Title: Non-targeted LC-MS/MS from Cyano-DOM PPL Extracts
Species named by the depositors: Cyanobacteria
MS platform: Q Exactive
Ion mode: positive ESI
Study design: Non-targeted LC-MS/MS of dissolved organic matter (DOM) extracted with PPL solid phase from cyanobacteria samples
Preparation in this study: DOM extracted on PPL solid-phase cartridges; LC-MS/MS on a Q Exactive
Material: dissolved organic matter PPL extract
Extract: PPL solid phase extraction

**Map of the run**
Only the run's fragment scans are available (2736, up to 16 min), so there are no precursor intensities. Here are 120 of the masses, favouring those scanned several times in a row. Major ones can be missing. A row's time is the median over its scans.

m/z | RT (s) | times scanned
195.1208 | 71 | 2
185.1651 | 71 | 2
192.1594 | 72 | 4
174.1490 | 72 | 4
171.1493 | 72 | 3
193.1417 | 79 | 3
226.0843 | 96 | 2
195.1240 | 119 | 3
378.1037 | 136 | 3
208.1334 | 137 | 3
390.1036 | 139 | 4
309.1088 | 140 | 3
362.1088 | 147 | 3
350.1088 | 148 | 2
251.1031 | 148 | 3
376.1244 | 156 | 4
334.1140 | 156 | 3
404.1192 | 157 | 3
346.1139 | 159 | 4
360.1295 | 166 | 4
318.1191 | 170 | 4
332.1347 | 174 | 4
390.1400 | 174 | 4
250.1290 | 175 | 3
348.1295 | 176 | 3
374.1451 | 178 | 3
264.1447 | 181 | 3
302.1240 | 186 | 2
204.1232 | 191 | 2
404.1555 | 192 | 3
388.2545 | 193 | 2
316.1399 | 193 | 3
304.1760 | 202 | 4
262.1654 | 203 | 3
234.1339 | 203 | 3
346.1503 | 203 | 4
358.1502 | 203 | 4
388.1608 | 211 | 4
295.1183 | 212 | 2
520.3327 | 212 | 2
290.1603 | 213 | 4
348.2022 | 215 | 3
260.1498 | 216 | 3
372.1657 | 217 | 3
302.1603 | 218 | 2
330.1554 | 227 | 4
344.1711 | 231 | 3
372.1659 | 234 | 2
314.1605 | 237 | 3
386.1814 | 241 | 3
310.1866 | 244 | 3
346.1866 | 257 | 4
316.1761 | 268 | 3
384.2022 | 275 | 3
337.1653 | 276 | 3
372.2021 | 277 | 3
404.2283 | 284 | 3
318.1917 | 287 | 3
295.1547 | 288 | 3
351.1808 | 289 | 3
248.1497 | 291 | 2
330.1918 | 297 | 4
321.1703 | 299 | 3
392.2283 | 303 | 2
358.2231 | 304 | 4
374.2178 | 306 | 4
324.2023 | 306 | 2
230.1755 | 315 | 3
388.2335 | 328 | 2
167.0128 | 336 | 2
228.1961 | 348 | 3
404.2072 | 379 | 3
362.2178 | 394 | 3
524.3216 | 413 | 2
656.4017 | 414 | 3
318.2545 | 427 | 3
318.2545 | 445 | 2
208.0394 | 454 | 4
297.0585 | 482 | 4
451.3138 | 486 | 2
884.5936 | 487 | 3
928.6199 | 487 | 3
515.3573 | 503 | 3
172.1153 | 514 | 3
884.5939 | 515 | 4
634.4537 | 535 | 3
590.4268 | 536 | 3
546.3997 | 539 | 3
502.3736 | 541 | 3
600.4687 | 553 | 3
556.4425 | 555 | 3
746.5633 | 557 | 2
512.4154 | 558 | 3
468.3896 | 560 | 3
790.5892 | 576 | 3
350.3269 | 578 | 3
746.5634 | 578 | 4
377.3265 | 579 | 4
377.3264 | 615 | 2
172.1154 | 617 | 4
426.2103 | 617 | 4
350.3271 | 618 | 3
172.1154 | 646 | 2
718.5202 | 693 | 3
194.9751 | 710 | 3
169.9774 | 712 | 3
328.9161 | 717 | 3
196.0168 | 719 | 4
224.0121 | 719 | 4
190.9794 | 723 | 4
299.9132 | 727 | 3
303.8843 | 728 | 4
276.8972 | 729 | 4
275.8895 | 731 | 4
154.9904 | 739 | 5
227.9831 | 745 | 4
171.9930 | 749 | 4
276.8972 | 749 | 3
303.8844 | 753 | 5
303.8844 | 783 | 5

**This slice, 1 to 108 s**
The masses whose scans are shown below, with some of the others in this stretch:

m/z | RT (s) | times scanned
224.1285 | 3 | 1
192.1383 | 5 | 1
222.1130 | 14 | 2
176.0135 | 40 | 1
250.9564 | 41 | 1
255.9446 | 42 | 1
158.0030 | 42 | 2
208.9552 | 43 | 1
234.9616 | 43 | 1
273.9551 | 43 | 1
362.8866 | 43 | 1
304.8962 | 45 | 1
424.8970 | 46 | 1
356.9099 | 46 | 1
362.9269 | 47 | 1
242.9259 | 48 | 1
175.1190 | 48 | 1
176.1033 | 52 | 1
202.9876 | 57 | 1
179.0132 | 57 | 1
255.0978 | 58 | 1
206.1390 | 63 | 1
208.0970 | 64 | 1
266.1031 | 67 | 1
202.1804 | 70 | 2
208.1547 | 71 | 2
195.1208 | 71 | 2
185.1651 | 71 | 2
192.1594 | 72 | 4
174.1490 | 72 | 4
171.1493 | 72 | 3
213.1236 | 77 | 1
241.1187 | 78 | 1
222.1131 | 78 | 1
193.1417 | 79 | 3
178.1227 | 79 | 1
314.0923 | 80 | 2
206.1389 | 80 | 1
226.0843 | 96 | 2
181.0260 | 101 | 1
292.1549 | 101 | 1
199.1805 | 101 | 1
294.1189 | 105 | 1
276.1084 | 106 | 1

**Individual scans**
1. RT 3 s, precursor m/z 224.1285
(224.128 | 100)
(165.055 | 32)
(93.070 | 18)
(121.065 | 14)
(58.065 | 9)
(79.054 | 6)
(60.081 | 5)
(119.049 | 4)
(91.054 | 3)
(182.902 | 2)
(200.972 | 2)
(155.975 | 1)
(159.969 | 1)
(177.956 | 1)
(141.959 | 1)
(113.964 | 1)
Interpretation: The ion is C12H18NO3+.
Structure candidates for C12H18NO3 [M]+, most likely first:
tyrosine betaine, C[N+](C)(C)C(Cc1ccc(O)cc1)C(=O)O: 10%
C[N+](C)(C)CC(OC(=O)O)c1ccccc1 (in silico): 5%
other: 85%
Peak assignments:
m/z 58.065 C3H8N+
m/z 60.081 C3H10N+
m/z 79.054 C6H7+
m/z 91.054 C7H7+
m/z 93.070 C7H9+
m/z 119.049 C8H7O+
m/z 121.065 C8H9O+
m/z 165.055 C9H9O3+ loss of C3H9N
m/z 224.128 C12H18NO3+ precursor

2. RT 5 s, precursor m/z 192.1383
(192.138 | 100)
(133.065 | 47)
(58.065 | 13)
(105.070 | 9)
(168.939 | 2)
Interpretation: The ion is C12H18NO+.
Peak assignments:
m/z 58.065 C3H8N+
m/z 105.070 C8H9+ loss of C4H9NO
m/z 133.065 C9H9O+ loss of C3H9N
m/z 192.138 C12H18NO+ precursor

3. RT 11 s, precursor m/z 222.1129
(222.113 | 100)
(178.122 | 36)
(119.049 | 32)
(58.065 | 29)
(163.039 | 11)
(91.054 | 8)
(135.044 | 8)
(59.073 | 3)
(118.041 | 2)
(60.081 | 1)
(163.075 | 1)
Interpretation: The ion is C12H16NO3+.
Structure candidates for C12H16NO3 [M]+, most likely first:
C[N+](C)(C)CC(=O)c1ccc(C(=O)O)cc1 (in silico): 9%
C[N+](C)(C)C(C(=O)O)C(=O)c1ccccc1 (in silico): 7%
other: 84%
Peak assignments:
m/z 58.065 C3H8N+
m/z 91.054 C7H7+
m/z 119.049 C8H7O+
m/z 135.044 C8H7O2+ loss of C4H9NO
m/z 163.039 C9H7O3+ loss of C3H9N
m/z 178.122 C11H16NO+ loss of CO2
m/z 222.113 C12H16NO3+ precursor

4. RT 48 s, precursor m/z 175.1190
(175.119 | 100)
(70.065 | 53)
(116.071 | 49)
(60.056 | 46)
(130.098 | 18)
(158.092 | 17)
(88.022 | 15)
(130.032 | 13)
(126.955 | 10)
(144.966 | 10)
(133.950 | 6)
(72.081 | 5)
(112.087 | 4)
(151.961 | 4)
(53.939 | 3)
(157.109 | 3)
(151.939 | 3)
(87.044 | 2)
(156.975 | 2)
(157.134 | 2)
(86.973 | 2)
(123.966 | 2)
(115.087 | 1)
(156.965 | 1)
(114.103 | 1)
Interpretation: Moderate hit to Arginine, N=C(N)NCCCC(N)C(=O)O; C6H14N4O2 as [M+H]+. The formula is firmer than the structure. (Organic acids and derivatives > Carboxylic acids and derivatives).
Peak assignments:
m/z 70.065 C4H8N+
m/z 72.081 C4H10N+
m/z 112.087 C5H10N3+ loss of CH5NO2
m/z 114.103 C5H12N3+ loss of CH3NO2
m/z 115.087 C5H11N2O+ loss of CH4N2O
m/z 116.071 C5H10NO2+ loss of CH5N3
m/z 130.098 C5H12N3O+ loss of CH3NO
m/z 157.109 C6H13N4O+ loss of H2O
m/z 158.092 C6H12N3O2+ loss of NH3
m/z 175.119 C6H15N4O2+ precursor

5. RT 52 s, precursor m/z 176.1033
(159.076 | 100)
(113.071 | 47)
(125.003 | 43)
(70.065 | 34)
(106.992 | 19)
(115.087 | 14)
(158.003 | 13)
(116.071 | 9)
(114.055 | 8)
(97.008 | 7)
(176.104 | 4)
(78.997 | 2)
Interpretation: Ion C6H14N3O3+, likely [M+H]+ of C6H13N3O3; structure open. Class: Carboxylic acids and derivatives.
Structure candidates for C6H13N3O3 [M+H]+, most likely first:
Citrulline, NC(=O)NCCCC(N)C(=O)O: 14%
other: 86%
Peak assignments:
m/z 70.065 C4H8N+
m/z 113.071 C5H9N2O+ loss of CH5NO2
m/z 114.055 C5H8NO2+ loss of CH6N2O
m/z 115.087 C5H11N2O+ loss of CH3NO2
m/z 116.071 C5H10NO2+ loss of CH4N2O
m/z 159.076 C6H11N2O3+ loss of NH3
m/z 176.104 C6H14N3O3+ precursor

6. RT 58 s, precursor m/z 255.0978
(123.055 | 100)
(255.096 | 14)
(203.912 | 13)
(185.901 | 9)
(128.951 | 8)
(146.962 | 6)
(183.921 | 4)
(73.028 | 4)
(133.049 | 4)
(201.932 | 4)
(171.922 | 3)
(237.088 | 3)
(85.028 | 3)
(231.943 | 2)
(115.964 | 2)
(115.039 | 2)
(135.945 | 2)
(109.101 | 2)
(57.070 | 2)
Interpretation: The ion is C11H15N2O5+.
Peak assignments:
m/z 73.028 C3H5O2+
m/z 123.055 C6H7N2O+
m/z 255.096 C11H15N2O5+ precursor

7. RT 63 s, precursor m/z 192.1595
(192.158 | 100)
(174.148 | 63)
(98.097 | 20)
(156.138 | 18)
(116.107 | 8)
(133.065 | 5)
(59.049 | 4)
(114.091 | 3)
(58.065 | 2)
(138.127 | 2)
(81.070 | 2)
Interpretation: Level 2: Triisopropanolamine | C9H21NO3 | [M+H]+ | CC(O)CN(CC(C)O)CC(C)O.
Peak assignments:
m/z 59.049 C3H7O+
m/z 81.070 C6H9+
m/z 98.097 C6H12N+
m/z 114.091 C6H12NO+
m/z 116.107 C6H14NO+ loss of C3H8O2
m/z 138.127 C9H16N+ loss of 3 H2O
m/z 156.138 C9H18NO+ loss of 2 H2O
m/z 174.148 C9H20NO2+ loss of H2O
m/z 192.158 C9H22NO3+ precursor

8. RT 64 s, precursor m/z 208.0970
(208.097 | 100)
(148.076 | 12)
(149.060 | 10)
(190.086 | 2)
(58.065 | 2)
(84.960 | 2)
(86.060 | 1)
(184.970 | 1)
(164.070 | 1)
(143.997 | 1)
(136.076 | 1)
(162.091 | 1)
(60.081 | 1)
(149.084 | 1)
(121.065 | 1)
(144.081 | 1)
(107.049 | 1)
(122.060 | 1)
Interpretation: The ion is C11H14NO3+. Class: Phenylpropanoic acids.
Structure candidates for C11H13NO3 [M+H]+, most likely first:
N-acetylphenylalanine, CC(=O)NC(Cc1ccccc1)C(=O)O: 13%
other: 87%
Peak assignments:
m/z 58.065 C3H8N+
m/z 60.081 C3H10N+
m/z 86.060 C4H8NO+
m/z 107.049 C7H7O+
m/z 121.065 C8H9O+ loss of C3H5NO2
m/z 122.060 C7H8NO+ loss of C4H6O2
m/z 136.076 C8H10NO+ loss of C3H4O2
m/z 144.081 C10H10N+ loss of CH2O2 + H2O
m/z 148.076 C9H10NO+ loss of C2H4O2
m/z 149.060 C9H9O2+ loss of C2H5NO
m/z 162.091 C10H12NO+ loss of CH2O2
m/z 164.070 C9H10NO2+ loss of C2H4O
m/z 190.086 C11H12NO2+ loss of H2O
m/z 208.097 C11H14NO3+ precursor

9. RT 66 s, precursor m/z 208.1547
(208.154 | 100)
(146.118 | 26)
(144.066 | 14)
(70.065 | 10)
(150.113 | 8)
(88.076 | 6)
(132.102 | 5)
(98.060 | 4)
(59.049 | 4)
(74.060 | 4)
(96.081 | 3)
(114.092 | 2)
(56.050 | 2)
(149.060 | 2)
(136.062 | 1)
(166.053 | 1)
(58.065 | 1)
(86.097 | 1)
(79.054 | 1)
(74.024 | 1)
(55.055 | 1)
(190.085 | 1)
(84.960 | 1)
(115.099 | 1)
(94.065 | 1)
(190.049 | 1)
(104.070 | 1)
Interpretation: The ion is C9H22NO4+.
Peak assignments:
m/z 56.050 C3H6N+
m/z 59.049 C3H7O+
m/z 70.065 C4H8N+
m/z 74.060 C3H8NO+
m/z 88.076 C4H10NO+
m/z 96.081 C6H10N+
m/z 98.060 C5H8NO+
m/z 114.092 C6H12NO+
m/z 132.102 C6H14NO2+ loss of C3H8O2
m/z 146.118 C7H16NO2+ loss of C2H6O2
m/z 150.113 C6H16NO3+ loss of C3H6O
m/z 208.154 C9H22NO4+ precursor

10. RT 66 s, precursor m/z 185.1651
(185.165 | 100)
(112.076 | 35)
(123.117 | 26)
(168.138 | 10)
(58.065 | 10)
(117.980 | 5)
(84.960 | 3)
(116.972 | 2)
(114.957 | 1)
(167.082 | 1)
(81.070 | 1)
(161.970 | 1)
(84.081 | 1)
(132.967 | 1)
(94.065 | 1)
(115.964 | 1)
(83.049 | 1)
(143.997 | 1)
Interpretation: The ion is C10H21N2O+.
Peak assignments:
m/z 58.065 C3H8N+
m/z 112.076 C6H10NO+ loss of C4H11N
m/z 123.117 C9H15+ loss of CH6N2O
m/z 168.138 C10H18NO+ loss of NH3
m/z 185.165 C10H21N2O+ precursor

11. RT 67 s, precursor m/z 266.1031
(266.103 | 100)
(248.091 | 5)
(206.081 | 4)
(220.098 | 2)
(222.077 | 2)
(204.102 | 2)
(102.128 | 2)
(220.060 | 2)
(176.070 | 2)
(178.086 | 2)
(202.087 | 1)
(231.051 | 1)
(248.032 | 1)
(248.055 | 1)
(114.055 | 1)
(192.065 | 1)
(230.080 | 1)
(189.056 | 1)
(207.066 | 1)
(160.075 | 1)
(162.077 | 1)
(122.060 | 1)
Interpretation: The ion is C13H16NO5+.
Peak assignments:
m/z 114.055 C5H8NO2+
m/z 122.060 C7H8NO+
m/z 160.075 C10H10NO+
m/z 162.077 C6H12NO4+
m/z 176.070 C10H10NO2+ loss of C3H6O3
m/z 178.086 C10H12NO2+ loss of C3H4O3
m/z 189.056 C11H9O3+ loss of C2H7NO2
m/z 192.065 C10H10NO3+ loss of C3H6O2
m/z 202.087 C12H12NO2+ loss of CH2O2 + H2O
m/z 204.102 C12H14NO2+ loss of CH2O3
m/z 206.081 C11H12NO3+ loss of C2H4O2
m/z 207.066 C11H11O4+ loss of C2H5NO
m/z 220.060 C11H10NO4+ loss of C2H6O
m/z 220.098 C12H14NO3+ loss of CH2O2
m/z 222.077 C11H12NO4+ loss of C2H4O
m/z 230.080 C13H12NO3+ loss of 2 H2O
m/z 248.091 C13H14NO4+ loss of H2O
m/z 266.103 C13H16NO5+ precursor

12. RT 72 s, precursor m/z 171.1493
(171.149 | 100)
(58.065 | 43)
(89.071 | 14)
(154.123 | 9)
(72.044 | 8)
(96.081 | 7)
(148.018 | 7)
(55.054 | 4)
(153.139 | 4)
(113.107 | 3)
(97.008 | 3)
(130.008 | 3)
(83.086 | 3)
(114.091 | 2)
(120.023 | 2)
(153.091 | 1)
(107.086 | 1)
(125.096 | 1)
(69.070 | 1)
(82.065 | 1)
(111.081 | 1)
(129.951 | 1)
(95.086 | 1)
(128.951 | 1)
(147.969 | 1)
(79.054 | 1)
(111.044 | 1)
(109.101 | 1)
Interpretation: Ion C9H19N2O+, likely [M+H]+ of C9H18N2O; structure open.
Structure candidates for C9H18N2O [M+H]+, most likely first:
CC1(C)CC(=NO)CC(C)(C)N1: 10%
other: 90%
Peak assignments:
m/z 55.054 C4H7+
m/z 58.065 C3H8N+
m/z 72.044 C3H6NO+ loss of C6H13N
m/z 83.086 C6H11+ loss of C3H8N2O
m/z 89.071 C3H9N2O+ loss of C6H10
m/z 96.081 C6H10N+ loss of C3H9NO
m/z 113.107 C6H13N2+ loss of C3H6O
m/z 114.091 C6H12NO+ loss of C3H7N
m/z 153.139 C9H17N2+ loss of H2O
m/z 154.123 C9H16NO+ loss of NH3
m/z 171.149 C9H19N2O+ precursor

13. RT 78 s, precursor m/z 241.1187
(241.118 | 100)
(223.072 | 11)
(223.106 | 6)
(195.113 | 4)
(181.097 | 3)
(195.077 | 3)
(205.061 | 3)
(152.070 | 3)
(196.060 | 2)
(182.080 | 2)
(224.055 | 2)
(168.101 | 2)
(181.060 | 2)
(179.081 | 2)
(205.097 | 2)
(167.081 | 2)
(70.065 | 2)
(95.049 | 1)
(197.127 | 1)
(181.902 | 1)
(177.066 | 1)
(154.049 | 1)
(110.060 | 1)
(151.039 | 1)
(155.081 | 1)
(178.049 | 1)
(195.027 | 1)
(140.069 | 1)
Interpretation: Ion C11H17N2O4+, likely [M+H]+ of C11H16N2O4; structure open.
Peak assignments:
m/z 70.065 C4H8N+
m/z 95.049 C6H7O+
m/z 110.060 C6H8NO+
m/z 151.039 C8H7O3+ loss of C3H10N2O
m/z 152.070 C8H10NO2+ loss of C3H7NO2
m/z 154.049 C7H8NO3+ loss of C4H9NO
m/z 155.081 C7H11N2O2+ loss of C4H6O2
m/z 167.081 C8H11N2O2+ loss of C3H6O2
m/z 168.101 C9H14NO2+ loss of C2H3NO2
m/z 177.066 C9H9N2O2+
m/z 178.049 C9H8NO3+
m/z 179.081 C9H11N2O2+ loss of C2H6O2
m/z 181.060 C8H9N2O3+ loss of C3H8O
m/z 181.097 C9H13N2O2+ loss of C2H4O2
m/z 195.077 C9H11N2O3+ loss of C2H6O
m/z 195.113 C10H15N2O2+ loss of CH2O2
m/z 196.060 C9H10NO4+ loss of C2H7N
m/z 197.127 C10H17N2O2+ loss of CO2
m/z 205.097 C11H13N2O2+ loss of 2 H2O
m/z 241.118 C11H17N2O4+ precursor

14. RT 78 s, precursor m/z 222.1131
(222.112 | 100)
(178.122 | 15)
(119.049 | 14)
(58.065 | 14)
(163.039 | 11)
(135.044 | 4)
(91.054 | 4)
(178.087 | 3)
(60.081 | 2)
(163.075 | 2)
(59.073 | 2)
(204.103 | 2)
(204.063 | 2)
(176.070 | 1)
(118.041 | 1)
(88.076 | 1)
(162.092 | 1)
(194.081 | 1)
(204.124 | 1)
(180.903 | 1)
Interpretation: The ion is C12H16NO3+.
Peak assignments:
m/z 58.065 C3H8N+
m/z 60.081 C3H10N+
m/z 88.076 C4H10NO+
m/z 91.054 C7H7+
m/z 119.049 C8H7O+
m/z 135.044 C8H7O2+ loss of C4H9NO
m/z 162.092 C10H12NO+ loss of C2H4O2
m/z 163.039 C9H7O3+ loss of C3H9N
m/z 163.075 C10H11O2+ loss of C2H5NO
m/z 176.070 C10H10NO2+ loss of C2H6O
m/z 178.087 C10H12NO2+ loss of C2H4O
m/z 178.122 C11H16NO+ loss of CO2
m/z 194.081 C10H12NO3+ loss of C2H4
m/z 204.103 C12H14NO2+ loss of H2O
m/z 222.112 C12H16NO3+ precursor

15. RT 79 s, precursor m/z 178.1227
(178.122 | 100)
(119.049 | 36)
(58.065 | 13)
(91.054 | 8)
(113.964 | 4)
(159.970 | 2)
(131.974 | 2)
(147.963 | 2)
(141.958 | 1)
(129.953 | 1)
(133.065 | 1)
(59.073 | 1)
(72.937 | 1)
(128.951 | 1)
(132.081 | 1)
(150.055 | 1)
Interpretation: The ion is C11H16NO+.
Structure candidates for C11H16NO [M]+, most likely first:
(3-formylphenyl)methyl-trimethylazanium, C[N+](C)(C)Cc1cccc(C=O)c1: 9%
(2-formylphenyl)methyl-trimethylazanium, C[N+](C)(C)Cc1ccccc1C=O: 9%
trimethyl(phenacyl)azanium, C[N+](C)(C)CC(=O)c1ccccc1: 9%
(4-formylphenyl)methyl-trimethylazanium, C[N+](C)(C)Cc1ccc(C=O)cc1: 4%
other: 69%
Peak assignments:
m/z 58.065 C3H8N+
m/z 91.054 C7H7+ loss of C4H9NO
m/z 119.049 C8H7O+ loss of C3H9N
m/z 178.122 C11H16NO+ precursor

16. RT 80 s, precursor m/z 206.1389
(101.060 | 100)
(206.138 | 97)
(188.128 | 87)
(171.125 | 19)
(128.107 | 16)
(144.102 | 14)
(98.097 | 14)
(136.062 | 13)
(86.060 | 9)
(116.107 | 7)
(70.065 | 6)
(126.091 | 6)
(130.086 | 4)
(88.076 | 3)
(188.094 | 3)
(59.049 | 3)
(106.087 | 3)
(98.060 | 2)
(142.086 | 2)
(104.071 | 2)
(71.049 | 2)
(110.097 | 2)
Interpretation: Ion C9H20NO4+, likely [M+H]+ of C9H19NO4; structure open.
Peak assignments:
m/z 70.065 C4H8N+
m/z 86.060 C4H8NO+
m/z 98.097 C6H12N+
m/z 101.060 C5H9O2+
m/z 116.107 C6H14NO+ loss of C3H6O3
m/z 126.091 C7H12NO+
m/z 128.107 C7H14NO+ loss of C2H6O3
m/z 144.102 C7H14NO2+ loss of C2H6O2
m/z 188.128 C9H18NO3+ loss of H2O
m/z 206.138 C9H20NO4+ precursor

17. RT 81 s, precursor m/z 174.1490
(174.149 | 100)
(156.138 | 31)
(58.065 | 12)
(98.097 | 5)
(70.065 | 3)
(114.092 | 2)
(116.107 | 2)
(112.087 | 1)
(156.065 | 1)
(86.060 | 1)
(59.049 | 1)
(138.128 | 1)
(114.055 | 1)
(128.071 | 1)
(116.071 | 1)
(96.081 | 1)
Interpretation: This mass peaks at the same time as that of scan 7, and the two masses fit one molecule, C9H21NO3, as [M+H]+ there and [M+H-H2O]+ here. The ion is then C9H20NO2+.
Structure candidates, most likely first:
1-(2,6-dimethylmorpholin-4-yl)propan-2-ol, CC(O)CN1CC(C)OC(C)C1 as [M+H]+: 9%
Triisopropanolamine, CC(O)CN(CC(C)O)CC(C)O as [M+H-H2O]+: 6%
other: 85%
Peak assignments:
m/z 58.065 C3H8N+
m/z 70.065 C4H8N+
m/z 86.060 C4H8NO+ loss of C5H12O
m/z 98.097 C6H12N+ loss of C3H8O2
m/z 114.092 C6H12NO+ loss of C3H8O
m/z 116.107 C6H14NO+ loss of C3H6O
m/z 156.138 C9H18NO+ loss of H2O
m/z 174.149 C9H20NO2+ precursor

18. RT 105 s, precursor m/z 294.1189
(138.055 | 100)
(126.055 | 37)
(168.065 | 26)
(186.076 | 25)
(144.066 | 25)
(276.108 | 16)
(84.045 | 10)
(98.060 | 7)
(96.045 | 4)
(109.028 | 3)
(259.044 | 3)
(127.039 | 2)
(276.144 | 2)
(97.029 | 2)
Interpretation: [M+H]+ of N-Acetylmuramic Acid (C11H19NO8); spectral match. CC(=O)NC1C(O)OC(CO)C(O)C1OC(C)C(=O)O. Compound class: Organooxygen compounds.
Peak assignments:
m/z 84.045 C4H6NO+
m/z 96.045 C5H6NO+
m/z 97.029 C5H5O2+
m/z 98.060 C5H8NO+
m/z 109.028 C6H5O2+
m/z 126.055 C6H8NO2+
m/z 127.039 C6H7O3+
m/z 138.055 C7H8NO2+
m/z 144.066 C6H10NO3+
m/z 168.065 C8H10NO3+
m/z 186.076 C8H12NO4+
m/z 276.108 C11H18NO7+ loss of H2O

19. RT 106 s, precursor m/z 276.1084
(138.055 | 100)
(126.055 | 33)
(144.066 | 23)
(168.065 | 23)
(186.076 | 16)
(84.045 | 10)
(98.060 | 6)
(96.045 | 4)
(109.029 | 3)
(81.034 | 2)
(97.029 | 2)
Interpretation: Appears at about the same time as scan 18, and the two masses fit one molecule, C11H19NO8, as [M+H]+ there and [M+H-H2O]+ here. That would make the ion C11H18NO7+.
Peak assignments:
m/z 84.045 C4H6NO+
m/z 96.045 C5H6NO+
m/z 98.060 C5H8NO+
m/z 126.055 C6H8NO2+
m/z 138.055 C7H8NO2+
m/z 144.066 C6H10NO3+
m/z 168.065 C8H10NO3+
m/z 186.076 C8H12NO4+ loss of C3H6O3

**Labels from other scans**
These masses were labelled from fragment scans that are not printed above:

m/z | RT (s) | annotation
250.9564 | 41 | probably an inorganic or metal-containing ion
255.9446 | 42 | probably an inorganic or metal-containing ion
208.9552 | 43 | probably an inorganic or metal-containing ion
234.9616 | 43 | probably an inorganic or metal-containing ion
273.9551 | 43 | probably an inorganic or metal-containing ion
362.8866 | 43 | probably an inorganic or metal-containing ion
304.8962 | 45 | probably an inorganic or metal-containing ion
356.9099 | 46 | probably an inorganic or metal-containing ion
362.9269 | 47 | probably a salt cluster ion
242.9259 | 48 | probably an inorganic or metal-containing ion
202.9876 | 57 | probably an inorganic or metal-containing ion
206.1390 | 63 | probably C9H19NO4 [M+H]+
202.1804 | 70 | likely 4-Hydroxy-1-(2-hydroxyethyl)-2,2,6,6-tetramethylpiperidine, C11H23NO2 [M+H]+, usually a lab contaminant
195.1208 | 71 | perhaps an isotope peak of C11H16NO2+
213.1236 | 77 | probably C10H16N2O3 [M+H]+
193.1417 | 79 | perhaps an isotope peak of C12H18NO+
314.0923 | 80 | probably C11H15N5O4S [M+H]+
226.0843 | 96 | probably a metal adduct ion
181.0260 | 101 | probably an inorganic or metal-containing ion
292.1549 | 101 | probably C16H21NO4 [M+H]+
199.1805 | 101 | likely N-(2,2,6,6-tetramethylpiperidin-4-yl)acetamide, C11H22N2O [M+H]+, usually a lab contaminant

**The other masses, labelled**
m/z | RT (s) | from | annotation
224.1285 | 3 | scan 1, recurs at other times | C12H18NO3+ (perhaps background, or a peak's tail)
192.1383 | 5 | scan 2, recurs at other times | C12H18NO+ (perhaps background, or a peak's tail)
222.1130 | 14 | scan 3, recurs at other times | C12H16NO3+ (perhaps background, or a peak's tail)
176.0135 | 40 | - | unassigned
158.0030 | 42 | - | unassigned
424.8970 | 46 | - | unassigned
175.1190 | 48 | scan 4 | tentatively Arginine or an isomer, C6H14N4O2 [M+H]+
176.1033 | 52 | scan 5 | probably C6H13N3O3 [M+H]+
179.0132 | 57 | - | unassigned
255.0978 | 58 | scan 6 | C11H15N2O5+
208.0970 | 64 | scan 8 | C11H14NO3+
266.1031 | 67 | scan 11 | C13H16NO5+
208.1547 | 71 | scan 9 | C9H22NO4+
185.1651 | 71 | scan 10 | C10H21N2O+
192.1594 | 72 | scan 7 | putatively Triisopropanolamine, C9H21NO3 [M+H]+, usually a lab contaminant
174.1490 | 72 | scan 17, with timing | probably [M+H-H2O]+ of the molecule that gives 192.1594 (putatively Triisopropanolamine), usually a lab contaminant
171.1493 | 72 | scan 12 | probably C9H18N2O [M+H]+
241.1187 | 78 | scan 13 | probably C11H16N2O4 [M+H]+
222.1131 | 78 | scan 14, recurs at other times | C12H16NO3+ (perhaps background, or a peak's tail)
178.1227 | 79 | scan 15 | C11H16NO+
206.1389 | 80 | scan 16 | probably C9H19NO4 [M+H]+
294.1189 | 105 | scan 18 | putatively N-Acetylmuramic Acid, C11H19NO8 [M+H]+
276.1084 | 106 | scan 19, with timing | probably [M+H-H2O]+ of the molecule that gives 294.1189 (putatively N-Acetylmuramic Acid)

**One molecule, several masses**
- At 72 s, 2 masses probably come from one molecule, putatively Triisopropanolamine (C9H21NO3), usually a lab contaminant: 192.1594 [M+H]+ and 174.1490 [M+H-H2O]+.
- At 105 s, 2 masses probably come from one molecule, putatively N-Acetylmuramic Acid (C11H19NO8): 294.1189 [M+H]+ and 276.1084 [M+H-H2O]+.